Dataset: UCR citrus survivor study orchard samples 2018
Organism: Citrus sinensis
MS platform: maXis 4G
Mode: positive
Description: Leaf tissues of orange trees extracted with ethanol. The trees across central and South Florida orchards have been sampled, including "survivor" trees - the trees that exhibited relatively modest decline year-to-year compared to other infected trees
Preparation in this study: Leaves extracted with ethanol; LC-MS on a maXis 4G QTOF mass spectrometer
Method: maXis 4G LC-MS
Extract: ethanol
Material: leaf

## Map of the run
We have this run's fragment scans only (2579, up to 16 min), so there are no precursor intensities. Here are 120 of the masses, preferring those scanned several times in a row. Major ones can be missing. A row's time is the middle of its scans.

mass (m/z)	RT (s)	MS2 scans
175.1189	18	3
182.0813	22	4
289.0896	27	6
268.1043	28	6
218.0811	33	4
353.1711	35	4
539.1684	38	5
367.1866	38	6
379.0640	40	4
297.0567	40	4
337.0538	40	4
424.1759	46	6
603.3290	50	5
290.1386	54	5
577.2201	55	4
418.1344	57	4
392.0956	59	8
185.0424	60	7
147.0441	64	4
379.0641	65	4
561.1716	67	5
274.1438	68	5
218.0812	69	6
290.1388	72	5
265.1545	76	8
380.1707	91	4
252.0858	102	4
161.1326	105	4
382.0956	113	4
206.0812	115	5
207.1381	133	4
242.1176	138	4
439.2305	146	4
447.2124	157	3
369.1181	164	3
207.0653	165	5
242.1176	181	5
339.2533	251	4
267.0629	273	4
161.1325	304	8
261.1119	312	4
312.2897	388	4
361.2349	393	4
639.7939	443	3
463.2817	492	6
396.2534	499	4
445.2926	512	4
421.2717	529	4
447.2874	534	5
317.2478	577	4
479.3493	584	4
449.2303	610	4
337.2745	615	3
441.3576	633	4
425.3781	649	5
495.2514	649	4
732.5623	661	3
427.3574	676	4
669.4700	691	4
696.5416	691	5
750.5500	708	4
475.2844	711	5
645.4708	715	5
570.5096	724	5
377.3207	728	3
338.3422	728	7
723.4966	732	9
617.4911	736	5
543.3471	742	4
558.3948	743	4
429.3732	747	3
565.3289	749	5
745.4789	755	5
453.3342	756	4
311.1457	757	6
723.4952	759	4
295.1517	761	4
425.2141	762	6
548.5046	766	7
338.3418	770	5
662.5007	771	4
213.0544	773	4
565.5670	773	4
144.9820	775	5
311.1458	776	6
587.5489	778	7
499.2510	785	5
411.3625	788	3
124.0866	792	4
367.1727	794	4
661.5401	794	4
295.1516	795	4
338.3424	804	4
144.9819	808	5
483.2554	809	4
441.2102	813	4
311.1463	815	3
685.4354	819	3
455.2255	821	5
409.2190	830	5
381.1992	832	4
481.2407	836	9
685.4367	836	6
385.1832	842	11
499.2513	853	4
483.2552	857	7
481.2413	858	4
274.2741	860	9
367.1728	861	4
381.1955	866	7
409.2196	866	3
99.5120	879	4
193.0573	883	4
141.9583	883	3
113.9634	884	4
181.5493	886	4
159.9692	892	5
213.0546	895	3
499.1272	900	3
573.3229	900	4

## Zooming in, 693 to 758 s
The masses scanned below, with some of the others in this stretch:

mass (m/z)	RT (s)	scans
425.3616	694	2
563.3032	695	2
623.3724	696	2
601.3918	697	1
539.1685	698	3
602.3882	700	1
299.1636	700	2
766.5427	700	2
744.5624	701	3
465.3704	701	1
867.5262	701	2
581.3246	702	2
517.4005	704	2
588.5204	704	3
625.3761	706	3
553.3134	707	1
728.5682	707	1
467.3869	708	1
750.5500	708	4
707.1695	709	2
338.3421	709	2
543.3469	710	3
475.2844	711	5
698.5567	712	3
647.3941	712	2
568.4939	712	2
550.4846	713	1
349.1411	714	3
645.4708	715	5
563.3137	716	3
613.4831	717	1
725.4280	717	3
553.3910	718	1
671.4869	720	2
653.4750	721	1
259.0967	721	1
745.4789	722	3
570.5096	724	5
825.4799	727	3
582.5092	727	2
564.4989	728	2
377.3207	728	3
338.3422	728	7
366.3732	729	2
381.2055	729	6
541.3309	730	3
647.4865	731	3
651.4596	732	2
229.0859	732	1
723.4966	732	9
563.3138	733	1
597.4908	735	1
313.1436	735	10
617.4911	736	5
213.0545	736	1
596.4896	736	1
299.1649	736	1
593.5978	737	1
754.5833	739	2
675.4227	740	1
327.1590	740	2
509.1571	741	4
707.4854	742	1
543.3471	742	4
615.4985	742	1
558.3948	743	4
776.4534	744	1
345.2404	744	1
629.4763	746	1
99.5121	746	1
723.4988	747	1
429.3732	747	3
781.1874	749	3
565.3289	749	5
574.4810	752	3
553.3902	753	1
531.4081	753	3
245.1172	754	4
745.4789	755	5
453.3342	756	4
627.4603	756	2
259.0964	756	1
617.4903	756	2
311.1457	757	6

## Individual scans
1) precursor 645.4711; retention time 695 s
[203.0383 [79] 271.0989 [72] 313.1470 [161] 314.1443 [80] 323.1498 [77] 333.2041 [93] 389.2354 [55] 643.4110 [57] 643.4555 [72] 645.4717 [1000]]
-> Best ion formula, uncertain: C37H66NaO7+. This scan alone may not settle the call.

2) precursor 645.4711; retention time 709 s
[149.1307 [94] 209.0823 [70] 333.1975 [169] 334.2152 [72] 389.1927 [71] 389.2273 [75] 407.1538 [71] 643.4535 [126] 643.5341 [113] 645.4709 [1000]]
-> Best ion formula, uncertain: C37H66NaO7+. This scan alone may not settle the call.

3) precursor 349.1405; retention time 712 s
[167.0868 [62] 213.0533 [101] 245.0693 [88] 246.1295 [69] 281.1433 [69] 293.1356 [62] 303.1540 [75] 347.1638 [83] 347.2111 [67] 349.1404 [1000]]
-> Best ion formula, uncertain: C20H22NaO4+.

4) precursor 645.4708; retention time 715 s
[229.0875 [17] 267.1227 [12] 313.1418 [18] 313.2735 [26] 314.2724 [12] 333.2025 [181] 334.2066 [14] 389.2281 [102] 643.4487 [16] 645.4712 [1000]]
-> Best ion formula, uncertain: C37H66NaO7+.
Assigned peaks: m/z 267.1227 C14H19O5+; m/z 313.2735 C19H37O3+; m/z 333.2025 C18H30NaO4+; m/z 389.2281 C21H34NaO5+; m/z 645.4712 C37H66NaO7+ (precursor)

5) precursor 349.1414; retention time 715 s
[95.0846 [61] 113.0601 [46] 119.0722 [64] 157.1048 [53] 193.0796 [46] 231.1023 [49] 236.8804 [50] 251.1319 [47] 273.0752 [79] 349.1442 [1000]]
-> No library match. No confident formula. Fragments with one fitting formula: 113.0601 C6H9O2+.

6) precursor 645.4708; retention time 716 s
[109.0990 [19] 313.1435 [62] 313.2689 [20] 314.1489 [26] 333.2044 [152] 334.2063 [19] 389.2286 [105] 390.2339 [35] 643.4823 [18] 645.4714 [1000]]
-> Best ion formula, uncertain: C37H66NaO7+. This scan alone may not settle the call.
Assigned peaks: m/z 389.2286 C21H34NaO5+; m/z 645.4714 C37H66NaO7+ (precursor)

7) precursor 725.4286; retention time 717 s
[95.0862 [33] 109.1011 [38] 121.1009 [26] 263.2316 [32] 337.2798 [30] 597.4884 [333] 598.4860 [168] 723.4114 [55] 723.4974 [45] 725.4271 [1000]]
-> Best ion formula, uncertain: C42H61O10+. This scan alone may not settle the call.

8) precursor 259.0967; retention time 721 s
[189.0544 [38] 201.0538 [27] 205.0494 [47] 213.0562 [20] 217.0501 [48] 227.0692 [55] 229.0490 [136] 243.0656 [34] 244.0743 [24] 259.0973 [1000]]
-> The ion is C15H15O4+. Likely class: Coumarins and derivatives. Possibly formed in the source.
Assigned peaks: m/z 189.0544 C11H9O3+ loss of C4H6O; m/z 201.0538 C12H9O3+ loss of C3H6O; m/z 205.0494 C11H9O4+ loss of C4H6; m/z 217.0501 C12H9O4+ loss of C3H6; m/z 227.0692 C14H11O3+ loss of CH4O; m/z 229.0490 C13H9O4+ loss of C2H6; m/z 243.0656 C14H11O4+ loss of CH4; m/z 244.0743 C14H12O4+•; m/z 259.0973 C15H15O4+ (precursor)

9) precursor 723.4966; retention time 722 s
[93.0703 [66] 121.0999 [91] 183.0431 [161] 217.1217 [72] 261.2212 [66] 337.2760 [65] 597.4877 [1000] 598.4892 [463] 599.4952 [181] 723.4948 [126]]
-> Ion C41H72O8P+, likely [M+H]+ of C41H71O8P; structure open.
Assigned peaks: m/z 93.0703 C7H9+; m/z 183.0431 C12H7O2+; m/z 217.1217 C14H17O2+; m/z 261.2212 C18H29O+; m/z 723.4948 C41H72O8P+ (precursor)
Ranked candidates for C41H71O8P [M+H]+: CCC=CCC=CCC=CCCCCCCCC(=O)OC(COC(=O)CCCCCCCC=CCC=CCCCCC)COP(=O)(O)OCC: 47%; none of these: 53%

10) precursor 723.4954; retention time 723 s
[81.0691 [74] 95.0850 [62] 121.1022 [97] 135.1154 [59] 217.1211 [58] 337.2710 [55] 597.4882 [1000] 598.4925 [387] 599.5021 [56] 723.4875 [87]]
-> Ion C41H72O8P+, likely [M+H]+ of C41H71O8P; structure open. Likely class: Glycerophospholipids.
Assigned peaks: m/z 81.0691 C6H9+; m/z 95.0850 C7H11+; m/z 121.1022 C9H13+; m/z 599.5021 C39H67O4+; m/z 723.4875 C41H72O8P+ (precursor)
Ranked candidates for C41H71O8P [M+H]+: CCC=CCC=CCC=CCCCCCCCC(=O)OC(COC(=O)CCCCCCCC=CCC=CCCCCC)COP(=O)(O)OCC: 14%; CCC=CCC=CCC=CCCCCCCCCCC(=O)OC(COC(=O)CCCCCCCC=CCC=CCCC)COP(=O)(O)OCC: 13%; CCC=CCC=CCC=CCC=CCCCCCCC(=O)OC(COC(=O)CCCCCCCC=CCCCCCC)COP(=O)(O)OCC: 8%; CCC=CCC=CCC=CCCCCCC(=O)OC(COC(=O)CCCCCCCCCC=CCC=CCCCCC)COP(=O)(O)OCC: 8%; CCC=CCC=CCC=CCC=CCCCCCCCCC(=O)OC(COC(=O)CCCCCCCC=CCCCC)COP(=O)(O)OCC: 7%; none of these: 50%

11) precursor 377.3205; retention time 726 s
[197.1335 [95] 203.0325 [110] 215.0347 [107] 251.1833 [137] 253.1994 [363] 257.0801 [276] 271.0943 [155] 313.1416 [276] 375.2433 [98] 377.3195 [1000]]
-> Best ion formula, uncertain: C28H41+. This scan alone may not settle the call. Some main peaks are unassigned, so the spectrum may be mixed.

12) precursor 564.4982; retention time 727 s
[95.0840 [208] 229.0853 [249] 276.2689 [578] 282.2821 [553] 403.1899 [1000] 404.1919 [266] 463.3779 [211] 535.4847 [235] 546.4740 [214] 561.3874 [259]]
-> Best ion formula, uncertain: C35H66NO4+.

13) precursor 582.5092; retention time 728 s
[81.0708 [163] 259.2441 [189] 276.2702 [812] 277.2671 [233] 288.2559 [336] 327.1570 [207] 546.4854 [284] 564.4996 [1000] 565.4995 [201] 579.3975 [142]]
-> The ion is C35H68NO5+. This scan alone may not settle the call.

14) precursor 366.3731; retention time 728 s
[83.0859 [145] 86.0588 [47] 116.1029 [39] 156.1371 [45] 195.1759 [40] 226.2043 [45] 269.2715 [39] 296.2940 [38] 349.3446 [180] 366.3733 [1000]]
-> The ion is C24H48NO+.

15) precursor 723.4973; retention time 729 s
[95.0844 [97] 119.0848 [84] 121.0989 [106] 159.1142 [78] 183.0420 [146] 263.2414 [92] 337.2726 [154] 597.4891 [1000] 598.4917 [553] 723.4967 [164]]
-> Ion C41H72O8P+, likely [M+H]+ of C41H71O8P; structure open.
Assigned peaks: m/z 119.0848 C9H11+; m/z 183.0420 C5H12O5P+; m/z 337.2726 C21H37O3+; m/z 597.4891 C39H65O4+; m/z 723.4967 C41H72O8P+ (precursor)
Ranked candidates for C41H71O8P [M+H]+: CCC=CCC=CCC=CCCCCCCCC(=O)OC(COC(=O)CCCCCCCC=CCC=CCCCCC)COP(=O)(O)OCC: 47%; none of these: 53%

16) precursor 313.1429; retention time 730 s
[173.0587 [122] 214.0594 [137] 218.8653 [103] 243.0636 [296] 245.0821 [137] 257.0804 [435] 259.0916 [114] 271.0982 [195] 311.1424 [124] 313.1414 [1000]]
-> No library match. No confident formula. Mass differences fit C4H8 to 257.0804.

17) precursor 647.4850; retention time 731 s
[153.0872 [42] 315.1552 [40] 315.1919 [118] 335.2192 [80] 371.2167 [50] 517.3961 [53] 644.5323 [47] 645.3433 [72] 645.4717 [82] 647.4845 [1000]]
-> Best ion formula, uncertain: C37H68NaO7+. This scan alone may not settle the call.

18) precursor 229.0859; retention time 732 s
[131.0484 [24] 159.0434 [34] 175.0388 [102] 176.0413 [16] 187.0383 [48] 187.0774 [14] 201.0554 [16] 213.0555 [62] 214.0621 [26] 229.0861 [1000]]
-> The ion is C14H13O3+. Likely class: Coumarins and derivatives.
Assigned peaks: m/z 131.0484 C9H7O+ loss of C5H6O2; m/z 159.0434 C10H7O2+ loss of C4H6O; m/z 175.0388 C10H7O3+ loss of C4H6; m/z 187.0383 C11H7O3+ loss of C3H6; m/z 201.0554 C12H9O3+ loss of C2H4; m/z 213.0555 C13H9O3+ loss of CH4; m/z 214.0621 C13H10O3+•; m/z 229.0861 C14H13O3+ (precursor)

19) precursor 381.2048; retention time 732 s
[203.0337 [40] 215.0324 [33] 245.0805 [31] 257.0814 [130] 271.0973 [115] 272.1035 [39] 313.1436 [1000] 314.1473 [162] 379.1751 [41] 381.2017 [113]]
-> Ion C24H29O4+, likely [M+H]+ of C24H28O4; structure open. Likely class: Coumarins and derivatives.
Assigned peaks: m/z 203.0337 C11H7O4+; m/z 257.0814 C15H13O4+; m/z 271.0973 C16H15O4+; m/z 313.1436 C19H21O4+ loss of C5H8; m/z 381.2017 C24H29O4+ (precursor)
Ranked candidates for C24H28O4 [M+H]+: Ponfolin, C=CC(C)(C)Oc1c2c(c(C(C)(C)C=C)c3oc(=O)ccc13)OC(C)(C)C=C2: 48%; Clausarin, C=CC(C)(C)c1cc2c(O)c3c(c(C(C)(C)C=C)c2oc1=O)OC(C)(C)C=C3: 6%; none of these: 46%

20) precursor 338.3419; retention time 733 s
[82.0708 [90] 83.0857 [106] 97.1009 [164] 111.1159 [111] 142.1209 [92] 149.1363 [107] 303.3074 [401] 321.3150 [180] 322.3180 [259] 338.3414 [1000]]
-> The ion is C22H44NO+.

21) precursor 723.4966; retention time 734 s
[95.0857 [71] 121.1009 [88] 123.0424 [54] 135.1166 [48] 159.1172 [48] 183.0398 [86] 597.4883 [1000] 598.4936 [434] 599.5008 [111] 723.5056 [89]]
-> Ion C41H72O8P+, likely [M+H]+ of C41H71O8P; structure open.
Assigned peaks: m/z 95.0857 C7H11+; m/z 121.1009 C9H13+; m/z 135.1166 C10H15+; m/z 159.1172 C12H15+; m/z 599.5008 C39H67O4+
Ranked candidates for C41H71O8P [M+H]+: CCC=CCC=CCC=CCCCCCCCC(=O)OC(COC(=O)CCCCCCCC=CCC=CCCCCC)COP(=O)(O)OCC: 47%; none of these: 53%

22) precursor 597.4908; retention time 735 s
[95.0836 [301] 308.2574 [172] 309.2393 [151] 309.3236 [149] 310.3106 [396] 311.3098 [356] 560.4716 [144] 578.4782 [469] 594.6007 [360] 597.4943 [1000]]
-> Best ion formula, uncertain: C35H66NO6+. What was isolated is the M+1 isotope of that ion.

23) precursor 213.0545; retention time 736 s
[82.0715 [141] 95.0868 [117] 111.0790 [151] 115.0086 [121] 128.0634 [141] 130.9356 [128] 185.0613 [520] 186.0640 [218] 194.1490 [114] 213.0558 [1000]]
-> Best ion formula, uncertain: C13H9O3+. This scan alone may not settle the call.

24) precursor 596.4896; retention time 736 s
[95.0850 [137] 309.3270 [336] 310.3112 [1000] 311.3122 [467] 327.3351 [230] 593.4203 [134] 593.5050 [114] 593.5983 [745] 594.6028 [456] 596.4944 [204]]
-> Best ion formula, uncertain: C35H66NO6+. This scan alone may not settle the call. Some main peaks are unassigned, so the spectrum may be mixed.

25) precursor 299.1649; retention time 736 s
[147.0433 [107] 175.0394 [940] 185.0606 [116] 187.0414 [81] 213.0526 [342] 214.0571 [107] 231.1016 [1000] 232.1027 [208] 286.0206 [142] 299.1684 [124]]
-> Ion C19H23O3+, likely [M+H]+ of C19H22O3; structure open.
Assigned peaks: m/z 147.0433 C9H7O2+; m/z 175.0394 C10H7O3+; m/z 185.0606 C12H9O2+; m/z 231.1016 C14H15O3+ loss of C5H8
Ranked candidates for C19H22O3 [M+H]+: 8-(3',3'-dimethylallyl)-7-(3',3'-dimethylallyloxy)coumarin, CC(C)=CCOc1ccc2ccc(=O)oc2c1CC=C(C)C: 27%; 7-(3-methylbut-2-enoxy)-6-(3-methylbut-2-enyl)chromen-2-one, CC(C)=CCOc1cc2oc(=O)ccc2cc1CC=C(C)C: 4%; none of these: 69%

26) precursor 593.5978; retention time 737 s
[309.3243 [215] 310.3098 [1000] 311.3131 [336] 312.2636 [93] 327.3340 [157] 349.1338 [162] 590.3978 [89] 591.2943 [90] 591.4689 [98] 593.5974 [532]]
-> Ion C38H77N2O2+, likely [M+H]+ of C38H76N2O2; structure open. Likely class: Fatty Acyls.
Assigned peaks: m/z 310.3098 C20H40NO+; m/z 593.5974 C38H77N2O2+ (precursor)
Ranked candidates for C38H76N2O2 [M+H]+: CCCCCCCCCCCCCCCCCC(=O)NCCNC(=O)CCCCCCCCCCCCCCCCC: 48%; CC(C)CCCCCCCCCCCCCCC(=O)NCCNC(=O)CCCCCCCCCCCCCCC(C)C: 9%; none of these: 43%

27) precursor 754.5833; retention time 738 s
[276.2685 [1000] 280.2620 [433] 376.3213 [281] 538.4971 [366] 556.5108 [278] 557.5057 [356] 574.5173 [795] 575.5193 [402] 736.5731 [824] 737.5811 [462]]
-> Ion C43H80NO9+, likely [M+H]+ of C43H79NO9; structure open.
Assigned peaks: m/z 276.2685 C19H34N+; m/z 280.2620 C18H34NO+; m/z 376.3213 C24H42NO2+; m/z 556.5108 C37H66NO2+; m/z 557.5057 C41H65+; m/z 574.5173 C37H68NO3+; m/z 575.5193 C41H67O+; m/z 736.5731 C43H78NO8+ loss of H2O; m/z 737.5811 C43H79NO8+•

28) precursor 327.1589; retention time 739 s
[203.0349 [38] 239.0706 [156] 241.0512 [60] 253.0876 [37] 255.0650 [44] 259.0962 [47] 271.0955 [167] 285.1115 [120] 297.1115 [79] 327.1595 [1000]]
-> Ion C20H23O4+, likely [M+H]+ of C20H22O4; structure open.
Assigned peaks: m/z 203.0349 C11H7O4+; m/z 239.0706 C15H11O3+ loss of C5H12O; m/z 255.0650 C15H11O4+ loss of C5H12; m/z 259.0962 C15H15O4+ loss of C5H8; m/z 271.0955 C16H15O4+ loss of C4H8; m/z 285.1115 C17H17O4+ loss of C3H6; m/z 297.1115 C18H17O4+ loss of C2H6; m/z 327.1595 C20H23O4+ (precursor)
Ranked candidates for C20H22O4 [M+H]+: Dentatin, C=CC(C)(C)c1c2c(c(OC)c3ccc(=O)oc13)C=CC(C)(C)O2: 29%; C=CC(C)(C)c1c(OC)c2c(c3ccc(=O)oc13)OC(C)(C)C=C2: 17%; none of these: 54%

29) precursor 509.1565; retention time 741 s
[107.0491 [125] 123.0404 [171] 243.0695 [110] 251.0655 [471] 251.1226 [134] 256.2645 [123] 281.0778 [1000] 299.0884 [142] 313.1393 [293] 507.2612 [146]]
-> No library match. No confident formula. Fragments with one fitting formula: 107.0491 C7H7O+.

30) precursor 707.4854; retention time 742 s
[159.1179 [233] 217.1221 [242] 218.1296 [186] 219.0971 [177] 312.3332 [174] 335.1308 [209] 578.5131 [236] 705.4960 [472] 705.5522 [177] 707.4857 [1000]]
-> Best ion formula, uncertain: C42H68NaO7+. Another ion of the same compound would help confirm this.

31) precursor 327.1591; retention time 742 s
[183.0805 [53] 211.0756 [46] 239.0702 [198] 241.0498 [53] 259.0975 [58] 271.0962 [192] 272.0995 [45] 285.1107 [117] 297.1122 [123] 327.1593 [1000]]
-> The ion is C20H23O4+.
Assigned peaks: m/z 183.0805 C13H11O+; m/z 211.0756 C14H11O2+; m/z 239.0702 C15H11O3+ loss of C5H12O; m/z 241.0498 C14H9O4+ loss of C6H14; m/z 259.0975 C15H15O4+ loss of C5H8; m/z 271.0962 C16H15O4+ loss of C4H8; m/z 285.1107 C17H17O4+ loss of C3H6; m/z 297.1122 C18H17O4+ loss of C2H6

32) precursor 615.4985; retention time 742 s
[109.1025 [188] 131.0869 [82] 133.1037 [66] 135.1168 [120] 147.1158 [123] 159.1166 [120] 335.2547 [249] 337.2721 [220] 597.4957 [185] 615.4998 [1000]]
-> The ion is C39H67O5+.

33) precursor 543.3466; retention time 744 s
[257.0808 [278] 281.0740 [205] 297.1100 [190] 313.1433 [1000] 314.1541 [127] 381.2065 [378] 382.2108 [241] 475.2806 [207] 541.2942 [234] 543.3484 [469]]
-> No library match. Formula candidates: C28H51N2O6S+, score 0.11.

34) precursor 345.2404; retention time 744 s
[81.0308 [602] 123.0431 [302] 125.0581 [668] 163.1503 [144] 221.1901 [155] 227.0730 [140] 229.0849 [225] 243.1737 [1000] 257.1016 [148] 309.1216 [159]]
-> Best ion formula, uncertain: C20H34NaO3+.
Assigned peaks: m/z 81.0308 C3H6NaO+; m/z 123.0431 C7H7O2+; m/z 125.0581 C5H10NaO2+; m/z 221.1901 C15H25O+; m/z 243.1737 C17H23O+

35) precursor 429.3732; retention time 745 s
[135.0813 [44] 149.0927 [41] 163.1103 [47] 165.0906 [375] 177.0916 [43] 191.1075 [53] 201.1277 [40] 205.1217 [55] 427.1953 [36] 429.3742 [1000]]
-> The ion is C29H49O2+. Likely class: Prenol lipids.
Assigned peaks: m/z 135.0813 C9H11O+; m/z 165.0906 C10H13O2+; m/z 177.0916 C11H13O2+; m/z 191.1075 C12H15O2+; m/z 201.1277 C14H17O+; m/z 205.1217 C13H17O2+; m/z 429.3742 C29H49O2+ (precursor)
Ranked candidates for C29H48O2 [M+H]+: Cc1c(C)c2c(c(C)c1O)CCC(C)(C=CCC(C)CCCC(C)CCCC(C)C)O2: 26%; none of these: 74%

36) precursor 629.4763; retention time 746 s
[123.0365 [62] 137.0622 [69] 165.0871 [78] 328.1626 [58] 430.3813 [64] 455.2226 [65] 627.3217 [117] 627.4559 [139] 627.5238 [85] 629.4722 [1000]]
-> Best ion formula, uncertain: C37H66NaO6+. This scan alone may not settle the call.

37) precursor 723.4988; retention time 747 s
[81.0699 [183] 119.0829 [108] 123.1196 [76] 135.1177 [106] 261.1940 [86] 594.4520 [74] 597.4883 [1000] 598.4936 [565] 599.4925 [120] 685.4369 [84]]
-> Ion C41H72O8P+, likely [M+H]+ of C41H71O8P; structure open.
Assigned peaks: m/z 81.0699 C6H9+; m/z 135.1177 C10H15+; m/z 598.4936 C39H66O4+•
Ranked candidates for C41H71O8P [M+H]+: CCC=CCC=CCC=CCCCCCCCC(=O)OC(COC(=O)CCCCCCCC=CCC=CCCCCC)COP(=O)(O)OCC: 47%; none of these: 53%

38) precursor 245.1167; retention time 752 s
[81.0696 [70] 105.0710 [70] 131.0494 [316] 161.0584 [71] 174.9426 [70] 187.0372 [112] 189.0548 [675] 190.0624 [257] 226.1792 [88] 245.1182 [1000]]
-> [M+H]+ of C15H16O3; a weak lead is Osthole, COc1ccc2ccc(=O)oc2c1CC=C(C)C or something close to it. Likely class: Coumarins and derivatives.
Assigned peaks: m/z 81.0696 C6H9+; m/z 131.0494 C9H7O+; m/z 189.0548 C11H9O3+ loss of C4H8; m/z 190.0624 C11H10O3+•; m/z 245.1182 C15H17O3+ (precursor)
Ranked candidates for C15H16O3 [M+H]+: Osthole, COc1ccc2ccc(=O)oc2c1CC=C(C)C: 34%; 7-methoxy-8-(3-methylbut-3-enyl)chromen-2-one, C=C(C)CCc1c(OC)ccc2ccc(=O)oc12: 4%; none of these: 62%

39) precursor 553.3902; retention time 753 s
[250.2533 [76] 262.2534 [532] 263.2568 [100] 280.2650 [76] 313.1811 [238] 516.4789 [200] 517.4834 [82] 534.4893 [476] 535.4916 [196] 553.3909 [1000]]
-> The ion is C30H58NaO5S+. Another ion of the same compound would help confirm this. Some main peaks are unassigned, so the spectrum may be mixed.

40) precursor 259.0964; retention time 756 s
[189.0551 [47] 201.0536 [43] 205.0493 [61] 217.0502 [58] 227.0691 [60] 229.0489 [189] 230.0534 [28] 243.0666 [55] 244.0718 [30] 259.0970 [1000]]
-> Ion C15H15O4+, likely [M+H]+ of C15H14O4; structure open. Likely class: Coumarins and derivatives.
Assigned peaks: m/z 189.0551 C11H9O3+ loss of C4H6O; m/z 201.0536 C12H9O3+ loss of C3H6O; m/z 205.0493 C11H9O4+ loss of C4H6; m/z 217.0502 C12H9O4+ loss of C3H6; m/z 227.0691 C14H11O3+ loss of CH4O; m/z 229.0489 C13H9O4+ loss of C2H6; m/z 244.0718 C14H12O4+•; m/z 259.0970 C15H15O4+ (precursor)
Ranked candidates for C15H14O4 [M+H]+: Xanthoxyletin, COc1c2c(cc3oc(=O)ccc13)OC(C)(C)C=C2: 24%; 5-Methoxyseselin, COc1cc2c(c3oc(=O)ccc13)C=CC(C)(C)O2: 7%; none of these: 69%

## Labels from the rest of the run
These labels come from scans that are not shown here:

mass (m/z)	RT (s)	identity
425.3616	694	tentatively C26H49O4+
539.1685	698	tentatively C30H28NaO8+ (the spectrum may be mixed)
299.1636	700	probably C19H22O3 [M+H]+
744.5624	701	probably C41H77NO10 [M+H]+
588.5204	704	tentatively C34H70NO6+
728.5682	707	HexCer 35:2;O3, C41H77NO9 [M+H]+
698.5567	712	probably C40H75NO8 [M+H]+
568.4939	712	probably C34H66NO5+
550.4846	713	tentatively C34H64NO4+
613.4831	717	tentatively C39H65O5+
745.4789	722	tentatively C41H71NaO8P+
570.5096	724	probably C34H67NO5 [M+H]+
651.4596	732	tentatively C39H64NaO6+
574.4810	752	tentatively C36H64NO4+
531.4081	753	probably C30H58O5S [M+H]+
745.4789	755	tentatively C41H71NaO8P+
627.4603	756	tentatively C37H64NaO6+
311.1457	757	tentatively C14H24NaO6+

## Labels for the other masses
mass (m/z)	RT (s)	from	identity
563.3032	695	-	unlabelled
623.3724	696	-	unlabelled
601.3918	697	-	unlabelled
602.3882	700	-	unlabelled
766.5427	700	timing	probably [M+Na]+ of the molecule that gives 744.5624 (C41H77NO10)
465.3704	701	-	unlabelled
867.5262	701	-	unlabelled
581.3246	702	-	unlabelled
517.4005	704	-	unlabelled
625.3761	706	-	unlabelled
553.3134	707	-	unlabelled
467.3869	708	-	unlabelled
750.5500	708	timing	probably [M+Na]+ of the molecule that gives 728.5682 (HexCer 35:2;O3)
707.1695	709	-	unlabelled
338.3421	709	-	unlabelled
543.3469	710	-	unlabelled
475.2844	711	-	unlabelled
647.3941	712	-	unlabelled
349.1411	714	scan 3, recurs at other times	tentatively C20H22NaO4+ (perhaps background, or a peak's tail)
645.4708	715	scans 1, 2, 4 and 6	tentatively C37H66NaO7+
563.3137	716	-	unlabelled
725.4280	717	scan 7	tentatively C42H61O10+
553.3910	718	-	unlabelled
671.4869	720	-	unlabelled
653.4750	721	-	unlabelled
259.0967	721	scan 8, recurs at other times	C15H15O4+ (perhaps background, or a peak's tail)
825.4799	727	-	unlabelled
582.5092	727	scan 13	probably C35H68NO5+
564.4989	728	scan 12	tentatively C35H66NO4+
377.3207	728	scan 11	tentatively C28H41+ (the spectrum may be mixed)
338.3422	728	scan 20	probably C22H44NO+
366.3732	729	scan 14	probably C24H48NO+
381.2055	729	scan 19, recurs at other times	probably C24H28O4 [M+H]+ (perhaps background, or a peak's tail)
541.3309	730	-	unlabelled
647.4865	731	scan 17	tentatively C37H68NaO7+
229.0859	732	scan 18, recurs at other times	C14H13O3+ (perhaps background, or a peak's tail)
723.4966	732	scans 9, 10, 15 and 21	probably C41H71O8P [M+H]+
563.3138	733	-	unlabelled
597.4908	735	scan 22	perhaps an isotope peak of C35H66NO6+
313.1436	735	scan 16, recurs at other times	unlabelled (perhaps background, or a peak's tail)
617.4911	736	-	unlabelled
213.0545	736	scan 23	tentatively C13H9O3+
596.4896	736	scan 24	tentatively C35H66NO6+ (the spectrum may be mixed)
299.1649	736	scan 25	probably C19H22O3 [M+H]+
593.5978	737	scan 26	probably C38H76N2O2 [M+H]+
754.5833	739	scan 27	probably C43H79NO9 [M+H]+
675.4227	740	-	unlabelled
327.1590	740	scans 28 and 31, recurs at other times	probably C20H22O4 [M+H]+ (perhaps background, or a peak's tail)
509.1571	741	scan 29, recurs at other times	unlabelled (perhaps background, or a peak's tail)
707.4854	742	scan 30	tentatively C42H68NaO7+
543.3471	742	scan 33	unlabelled
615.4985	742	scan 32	probably C39H67O5+
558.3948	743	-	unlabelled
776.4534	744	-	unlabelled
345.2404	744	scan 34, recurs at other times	tentatively C20H34NaO3+ (perhaps background, or a peak's tail)
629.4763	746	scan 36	tentatively C37H66NaO6+
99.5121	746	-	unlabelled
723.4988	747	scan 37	probably C41H71O8P [M+H]+
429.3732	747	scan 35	C29H49O2+
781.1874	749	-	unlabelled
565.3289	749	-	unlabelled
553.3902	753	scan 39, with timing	probably [M+Na]+ of the molecule that gives 531.4081 (C30H58O5S)
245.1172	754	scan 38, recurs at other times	tentatively Osthole or an isomer, C15H16O3 [M+H]+ (perhaps background, or a peak's tail)
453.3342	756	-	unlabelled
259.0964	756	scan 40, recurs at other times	probably C15H14O4 [M+H]+ (perhaps background, or a peak's tail)
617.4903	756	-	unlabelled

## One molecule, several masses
- At 701 s, 2 masses probably come from one molecule, C41H77NO10: 744.5624 [M+H]+ and 766.5427 [M+Na]+.
- At 707 s, 2 masses probably come from one molecule, HexCer 35:2;O3 (C41H77NO9): 728.5682 [M+H]+ and 750.5500 [M+Na]+.
- At 753 s, 2 masses probably come from one molecule, C30H58O5S: 531.4081 [M+H]+ and 553.3902 [M+Na]+.